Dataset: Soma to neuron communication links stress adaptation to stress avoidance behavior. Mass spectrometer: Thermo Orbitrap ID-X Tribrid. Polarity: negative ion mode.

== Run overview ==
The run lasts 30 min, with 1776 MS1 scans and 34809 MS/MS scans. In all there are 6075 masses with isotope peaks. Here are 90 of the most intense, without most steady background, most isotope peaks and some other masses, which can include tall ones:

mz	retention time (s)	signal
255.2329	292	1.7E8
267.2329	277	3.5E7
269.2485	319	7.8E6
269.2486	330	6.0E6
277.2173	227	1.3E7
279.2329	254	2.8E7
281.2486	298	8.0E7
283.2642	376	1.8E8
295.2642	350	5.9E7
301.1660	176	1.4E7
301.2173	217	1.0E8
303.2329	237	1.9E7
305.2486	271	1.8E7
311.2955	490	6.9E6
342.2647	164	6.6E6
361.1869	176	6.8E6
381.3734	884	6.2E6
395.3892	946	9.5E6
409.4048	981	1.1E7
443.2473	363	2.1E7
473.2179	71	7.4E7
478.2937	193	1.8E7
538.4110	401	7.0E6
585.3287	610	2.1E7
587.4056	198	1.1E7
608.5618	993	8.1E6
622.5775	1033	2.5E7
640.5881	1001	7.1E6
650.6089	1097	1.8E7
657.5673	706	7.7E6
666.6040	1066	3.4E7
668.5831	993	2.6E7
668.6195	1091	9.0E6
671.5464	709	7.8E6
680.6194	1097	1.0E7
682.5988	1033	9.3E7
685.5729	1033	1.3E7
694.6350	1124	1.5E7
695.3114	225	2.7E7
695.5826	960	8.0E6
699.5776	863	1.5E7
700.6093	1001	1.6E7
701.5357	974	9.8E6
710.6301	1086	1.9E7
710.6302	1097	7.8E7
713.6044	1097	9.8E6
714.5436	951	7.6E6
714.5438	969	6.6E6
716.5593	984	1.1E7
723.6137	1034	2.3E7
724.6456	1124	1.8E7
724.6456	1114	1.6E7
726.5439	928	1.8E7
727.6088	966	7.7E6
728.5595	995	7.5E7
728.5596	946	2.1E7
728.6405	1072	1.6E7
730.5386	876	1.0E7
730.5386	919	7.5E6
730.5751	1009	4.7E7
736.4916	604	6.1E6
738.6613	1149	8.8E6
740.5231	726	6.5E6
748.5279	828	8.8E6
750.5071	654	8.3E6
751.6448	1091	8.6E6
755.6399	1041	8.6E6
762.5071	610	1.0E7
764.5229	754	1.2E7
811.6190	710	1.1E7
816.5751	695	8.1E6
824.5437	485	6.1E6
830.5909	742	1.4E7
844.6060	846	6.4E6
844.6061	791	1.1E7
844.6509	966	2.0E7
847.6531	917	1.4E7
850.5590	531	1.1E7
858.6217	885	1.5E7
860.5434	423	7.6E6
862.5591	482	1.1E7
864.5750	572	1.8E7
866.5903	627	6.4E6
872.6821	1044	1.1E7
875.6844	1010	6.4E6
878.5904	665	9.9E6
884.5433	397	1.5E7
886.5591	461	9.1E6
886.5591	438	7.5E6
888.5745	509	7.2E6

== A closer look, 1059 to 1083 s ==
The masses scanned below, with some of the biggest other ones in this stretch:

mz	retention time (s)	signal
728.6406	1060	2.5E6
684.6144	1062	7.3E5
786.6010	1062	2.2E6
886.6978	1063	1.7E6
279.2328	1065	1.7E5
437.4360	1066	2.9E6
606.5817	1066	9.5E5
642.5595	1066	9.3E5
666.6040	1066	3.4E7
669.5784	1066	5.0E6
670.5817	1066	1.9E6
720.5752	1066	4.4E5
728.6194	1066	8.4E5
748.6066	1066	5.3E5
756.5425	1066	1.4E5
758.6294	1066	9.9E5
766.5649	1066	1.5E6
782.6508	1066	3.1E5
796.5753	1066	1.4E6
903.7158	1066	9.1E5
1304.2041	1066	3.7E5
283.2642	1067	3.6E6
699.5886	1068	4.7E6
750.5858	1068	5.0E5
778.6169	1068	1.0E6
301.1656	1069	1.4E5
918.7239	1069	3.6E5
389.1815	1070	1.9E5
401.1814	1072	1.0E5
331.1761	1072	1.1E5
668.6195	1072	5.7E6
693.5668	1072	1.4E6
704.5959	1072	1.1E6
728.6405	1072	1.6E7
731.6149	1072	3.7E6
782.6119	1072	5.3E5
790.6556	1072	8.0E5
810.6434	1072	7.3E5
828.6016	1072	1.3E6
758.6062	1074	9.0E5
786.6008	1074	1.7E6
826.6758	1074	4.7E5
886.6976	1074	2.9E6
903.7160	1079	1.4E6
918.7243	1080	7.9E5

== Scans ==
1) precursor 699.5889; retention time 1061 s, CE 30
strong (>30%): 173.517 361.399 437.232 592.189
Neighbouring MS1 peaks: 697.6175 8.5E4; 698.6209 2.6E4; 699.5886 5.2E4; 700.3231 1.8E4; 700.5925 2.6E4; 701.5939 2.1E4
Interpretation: Reads as inorganic or metal-containing ion. A better scan would help confirm this. Estimated probability 0.78.

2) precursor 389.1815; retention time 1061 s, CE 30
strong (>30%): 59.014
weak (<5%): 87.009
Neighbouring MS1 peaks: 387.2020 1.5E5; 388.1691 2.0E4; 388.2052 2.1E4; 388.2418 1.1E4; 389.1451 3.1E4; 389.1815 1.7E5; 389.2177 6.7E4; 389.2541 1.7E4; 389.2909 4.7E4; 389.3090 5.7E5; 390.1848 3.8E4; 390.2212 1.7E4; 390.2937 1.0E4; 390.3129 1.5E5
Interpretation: Ion formula probably C18H29O9-. Estimated probability 0.89. The spectrum may be mixed.
Peak assignments:
- m/z 59.014 C2H3O2-
- m/z 87.009 C3H3O3-

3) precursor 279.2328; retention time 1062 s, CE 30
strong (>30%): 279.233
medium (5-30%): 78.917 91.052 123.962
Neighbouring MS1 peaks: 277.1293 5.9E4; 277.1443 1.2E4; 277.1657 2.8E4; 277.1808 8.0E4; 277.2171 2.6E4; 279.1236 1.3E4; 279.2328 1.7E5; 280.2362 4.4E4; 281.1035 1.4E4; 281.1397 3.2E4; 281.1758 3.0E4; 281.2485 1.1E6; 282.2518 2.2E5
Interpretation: Composition C18H31O2-; not identified further. Possibly formed in the source.

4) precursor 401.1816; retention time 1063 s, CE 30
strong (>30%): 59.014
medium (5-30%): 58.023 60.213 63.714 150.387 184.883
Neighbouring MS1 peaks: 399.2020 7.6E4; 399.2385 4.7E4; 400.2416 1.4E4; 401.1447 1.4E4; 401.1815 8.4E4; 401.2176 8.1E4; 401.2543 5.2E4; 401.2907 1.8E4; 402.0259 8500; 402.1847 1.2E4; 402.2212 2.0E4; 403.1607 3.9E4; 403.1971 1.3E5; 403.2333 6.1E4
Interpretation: Ion formula probably C19H29O9-. A better scan would help confirm this. Estimated probability 0.71. The spectrum may be mixed.
Peak assignments:
- m/z 59.014 C2H3O2-

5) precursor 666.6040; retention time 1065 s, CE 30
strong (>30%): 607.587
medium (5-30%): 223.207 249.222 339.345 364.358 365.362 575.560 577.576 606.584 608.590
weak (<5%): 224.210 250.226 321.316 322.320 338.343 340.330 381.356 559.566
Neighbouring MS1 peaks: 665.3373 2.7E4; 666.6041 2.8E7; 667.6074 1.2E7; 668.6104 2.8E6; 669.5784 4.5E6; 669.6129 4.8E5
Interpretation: Ion formula probably C41H80NO5-.

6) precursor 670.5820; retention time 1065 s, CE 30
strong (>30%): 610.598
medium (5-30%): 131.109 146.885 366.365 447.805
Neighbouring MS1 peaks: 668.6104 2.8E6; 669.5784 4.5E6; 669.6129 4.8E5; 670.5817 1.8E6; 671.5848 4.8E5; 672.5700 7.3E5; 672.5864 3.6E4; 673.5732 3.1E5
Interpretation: Reads as inorganic or metal-containing ion. Estimated probability 0.65.

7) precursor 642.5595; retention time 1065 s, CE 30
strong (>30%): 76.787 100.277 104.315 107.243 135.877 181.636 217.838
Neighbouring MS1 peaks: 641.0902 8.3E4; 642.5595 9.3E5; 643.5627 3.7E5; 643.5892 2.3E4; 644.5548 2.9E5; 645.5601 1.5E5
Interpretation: Appears at about the same time as scan 5, and the two masses fit one molecule, C39H77NO3, as [M+CH3COO]- there and [M+Cl]- here. That would make the ion C39H77ClNO3-.

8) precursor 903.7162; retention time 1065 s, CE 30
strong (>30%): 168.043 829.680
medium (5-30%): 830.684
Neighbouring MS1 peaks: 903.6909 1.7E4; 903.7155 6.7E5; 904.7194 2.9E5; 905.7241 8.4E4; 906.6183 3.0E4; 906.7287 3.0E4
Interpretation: A weak lead: SM 43:1;O3, C48H97N2O7P, [M+CH3COO]-. Estimated probability 0.68.
Peak assignments:
- m/z 168.043 C4H11NO4P-
- m/z 829.680 C47H94N2O7P- (loss of C3H6O2)

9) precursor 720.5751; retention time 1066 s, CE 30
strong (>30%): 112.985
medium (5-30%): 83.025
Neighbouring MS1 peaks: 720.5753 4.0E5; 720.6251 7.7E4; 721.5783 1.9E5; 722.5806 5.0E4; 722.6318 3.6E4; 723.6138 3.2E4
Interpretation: Elutes with scan 5, and the two masses fit one molecule, C39H77NO3, as [M+CH3COO]- there and [M+CF3COO]- here. The ion is then C41H77F3NO5-.
Peak assignments:
- m/z 112.985 C2F3O2-

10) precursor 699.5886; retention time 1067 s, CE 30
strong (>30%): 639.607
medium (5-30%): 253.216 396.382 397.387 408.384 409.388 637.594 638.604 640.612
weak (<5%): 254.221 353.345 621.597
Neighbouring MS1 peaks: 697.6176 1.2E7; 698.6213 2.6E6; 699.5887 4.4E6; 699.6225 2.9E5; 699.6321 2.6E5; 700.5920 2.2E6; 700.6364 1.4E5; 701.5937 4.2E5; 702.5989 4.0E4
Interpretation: Reads as inorganic or metal-containing ion. A better scan would help confirm this. Estimated probability 0.78.

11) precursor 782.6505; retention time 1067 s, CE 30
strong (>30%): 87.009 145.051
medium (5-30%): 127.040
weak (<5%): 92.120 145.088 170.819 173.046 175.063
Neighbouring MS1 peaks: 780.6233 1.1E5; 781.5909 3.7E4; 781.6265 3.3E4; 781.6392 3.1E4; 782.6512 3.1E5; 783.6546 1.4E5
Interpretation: Ion formula probably C46H88NO8-. This ion alone may not settle the call. Estimated probability 0.61.
Peak assignments:
- m/z 87.009 C3H3O3-
- m/z 127.040 C6H7O3-
- m/z 145.051 C6H9O4-

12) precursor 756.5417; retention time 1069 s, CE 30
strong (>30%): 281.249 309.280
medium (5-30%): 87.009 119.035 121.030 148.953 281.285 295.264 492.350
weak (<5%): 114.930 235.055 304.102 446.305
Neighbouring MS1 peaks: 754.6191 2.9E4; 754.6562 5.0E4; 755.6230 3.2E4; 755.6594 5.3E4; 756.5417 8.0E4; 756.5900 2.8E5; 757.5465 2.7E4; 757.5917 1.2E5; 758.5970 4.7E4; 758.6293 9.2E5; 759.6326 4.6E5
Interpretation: No formula scored well. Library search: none. The spectrum may be mixed.

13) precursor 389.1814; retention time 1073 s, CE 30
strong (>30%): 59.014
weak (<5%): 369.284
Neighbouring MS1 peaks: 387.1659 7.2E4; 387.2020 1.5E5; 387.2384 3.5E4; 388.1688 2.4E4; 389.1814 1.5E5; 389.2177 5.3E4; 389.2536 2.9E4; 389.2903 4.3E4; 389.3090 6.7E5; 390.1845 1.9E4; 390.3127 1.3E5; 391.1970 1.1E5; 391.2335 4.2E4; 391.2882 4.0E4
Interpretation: Ion formula probably C18H29O9-. Estimated probability 0.74. The spectrum may be mixed.
Peak assignments:
- m/z 59.014 C2H3O2-

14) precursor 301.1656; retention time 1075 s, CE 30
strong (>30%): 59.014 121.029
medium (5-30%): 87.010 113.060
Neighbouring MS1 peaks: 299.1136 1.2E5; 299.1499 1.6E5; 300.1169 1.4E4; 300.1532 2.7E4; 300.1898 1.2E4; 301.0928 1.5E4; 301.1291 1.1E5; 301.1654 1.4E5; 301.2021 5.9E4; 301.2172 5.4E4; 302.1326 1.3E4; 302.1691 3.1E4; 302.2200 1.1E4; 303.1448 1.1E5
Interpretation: Composition C15H25O6-; not identified further. Estimated probability 0.99.
Peak assignments:
- m/z 59.014 C2H3O2-
- m/z 87.010 C3H3O3-
- m/z 113.060 C6H9O2-
- m/z 121.029 C7H5O2-

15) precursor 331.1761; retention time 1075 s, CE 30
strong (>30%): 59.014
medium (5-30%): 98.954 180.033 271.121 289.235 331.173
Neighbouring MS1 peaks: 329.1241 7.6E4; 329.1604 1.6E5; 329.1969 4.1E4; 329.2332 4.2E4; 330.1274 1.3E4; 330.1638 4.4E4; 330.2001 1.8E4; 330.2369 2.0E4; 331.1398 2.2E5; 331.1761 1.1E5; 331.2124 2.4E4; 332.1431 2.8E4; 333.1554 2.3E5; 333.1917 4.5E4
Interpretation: Composition C16H27O7-; not identified further. A better scan would help confirm this. Estimated probability 0.96. The spectrum may be mixed.
Peak assignments:
- m/z 59.014 C2H3O2-
- m/z 331.173 C16H27O7- (precursor)

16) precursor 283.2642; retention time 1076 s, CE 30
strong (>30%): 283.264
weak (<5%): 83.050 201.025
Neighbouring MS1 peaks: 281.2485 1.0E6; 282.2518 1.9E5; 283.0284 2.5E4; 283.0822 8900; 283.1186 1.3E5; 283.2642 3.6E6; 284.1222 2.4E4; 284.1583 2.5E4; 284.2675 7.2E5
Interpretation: Ion formula probably C18H35O2-. A better scan would help confirm this.

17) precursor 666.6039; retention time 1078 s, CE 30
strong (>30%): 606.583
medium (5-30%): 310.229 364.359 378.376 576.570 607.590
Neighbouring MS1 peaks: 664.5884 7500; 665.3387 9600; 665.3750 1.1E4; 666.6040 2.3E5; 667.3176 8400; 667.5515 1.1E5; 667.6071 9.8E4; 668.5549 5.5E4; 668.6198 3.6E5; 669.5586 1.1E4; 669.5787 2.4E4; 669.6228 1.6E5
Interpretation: Likely formula C39H77NO3 ([M+CH3COO]-, ion C41H80NO5-). Estimated probability 0.94. Likely class: Sphingolipids.
Peak assignments:
- m/z 364.359 C24H46NO-
- m/z 606.583 C39H76NO3- (loss of C2H4O2)

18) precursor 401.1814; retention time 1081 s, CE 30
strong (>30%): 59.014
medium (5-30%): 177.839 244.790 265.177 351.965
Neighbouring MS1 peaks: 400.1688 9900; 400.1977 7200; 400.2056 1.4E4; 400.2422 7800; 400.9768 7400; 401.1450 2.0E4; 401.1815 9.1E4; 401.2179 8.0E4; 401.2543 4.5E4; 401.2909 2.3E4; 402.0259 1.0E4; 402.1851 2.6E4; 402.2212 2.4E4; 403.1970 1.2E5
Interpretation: Ion formula probably C19H29O9-. A better scan would help confirm this. Estimated probability 0.82. The spectrum may be mixed.
Peak assignments:
- m/z 59.014 C2H3O2-

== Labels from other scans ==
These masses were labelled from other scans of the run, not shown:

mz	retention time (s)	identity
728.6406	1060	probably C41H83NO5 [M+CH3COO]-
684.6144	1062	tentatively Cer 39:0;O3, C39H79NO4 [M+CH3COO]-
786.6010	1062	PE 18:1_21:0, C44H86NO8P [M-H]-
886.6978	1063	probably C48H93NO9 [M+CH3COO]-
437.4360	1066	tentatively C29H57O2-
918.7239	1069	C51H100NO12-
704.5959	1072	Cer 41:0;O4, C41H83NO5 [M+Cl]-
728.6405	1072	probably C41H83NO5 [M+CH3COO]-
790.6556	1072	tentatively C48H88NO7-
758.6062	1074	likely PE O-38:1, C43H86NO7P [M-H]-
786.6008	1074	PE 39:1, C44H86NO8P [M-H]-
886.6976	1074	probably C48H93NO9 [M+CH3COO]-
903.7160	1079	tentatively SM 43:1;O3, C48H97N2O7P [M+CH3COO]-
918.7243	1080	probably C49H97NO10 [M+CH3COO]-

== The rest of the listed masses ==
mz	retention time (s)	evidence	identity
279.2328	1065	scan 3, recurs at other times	probably C18H31O2- (perhaps background, or a peak's tail)
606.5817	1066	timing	probably [M-H]- of the molecule that gives 666.6040 (C39H77NO3)
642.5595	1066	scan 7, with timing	probably [M+Cl]- of the molecule that gives 666.6040 (C39H77NO3)
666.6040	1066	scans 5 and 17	probably C39H77NO3 [M+CH3COO]-
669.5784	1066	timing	probably [M+NO3]- of the molecule that gives 666.6040 (C39H77NO3)
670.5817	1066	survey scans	probably an isotope peak of 669.5784
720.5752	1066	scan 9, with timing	probably [M+CF3COO]- of the molecule that gives 666.6040 (C39H77NO3)
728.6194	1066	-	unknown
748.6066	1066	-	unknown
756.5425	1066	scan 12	unknown
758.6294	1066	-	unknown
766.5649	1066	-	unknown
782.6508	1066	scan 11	tentatively C46H88NO8-
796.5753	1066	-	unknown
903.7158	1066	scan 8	tentatively SM 43:1;O3, C48H97N2O7P [M+CH3COO]-
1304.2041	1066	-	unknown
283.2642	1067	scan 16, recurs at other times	tentatively C18H35O2- (perhaps background, or a peak's tail)
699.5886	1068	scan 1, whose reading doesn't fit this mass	unknown
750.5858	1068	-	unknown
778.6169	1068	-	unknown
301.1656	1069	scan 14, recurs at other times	C15H25O6- (perhaps background, or a peak's tail)
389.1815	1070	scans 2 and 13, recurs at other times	tentatively C18H29O9- (the spectrum may be mixed) (perhaps background, or a peak's tail)
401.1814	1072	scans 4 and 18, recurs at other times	tentatively C19H29O9- (the spectrum may be mixed) (perhaps background, or a peak's tail)
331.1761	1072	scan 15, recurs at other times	probably C16H27O7- (the spectrum may be mixed) (perhaps background, or a peak's tail)
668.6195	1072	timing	probably [M-H]- of the molecule that gives 704.5959 (Cer 41:0;O4)
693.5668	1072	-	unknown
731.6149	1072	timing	probably [M+NO3]- of the molecule that gives 704.5959 (Cer 41:0;O4)
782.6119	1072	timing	probably [M+CF3COO]- of the molecule that gives 704.5959 (Cer 41:0;O4)
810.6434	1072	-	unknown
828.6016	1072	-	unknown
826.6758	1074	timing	probably [M-H]- of the molecule that gives 886.6976 (C48H93NO9)

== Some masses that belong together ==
- At 1066 s, 5 masses probably come from one molecule, C39H77NO3: 666.6040 [M+CH3COO]-, 606.5817 [M-H]-, 642.5595 [M+Cl]-, 669.5784 [M+NO3]- and 720.5752 [M+CF3COO]-.
- At 1072 s, 4 masses probably come from one molecule, Cer 41:0;O4 (C41H83NO5): 704.5959 [M+Cl]-, 668.6195 [M-H]-, 731.6149 [M+NO3]- and 782.6119 [M+CF3COO]-.
- At 1074 s, 2 masses probably come from one molecule, C48H93NO9: 886.6976 [M+CH3COO]- and 826.6758 [M-H]-.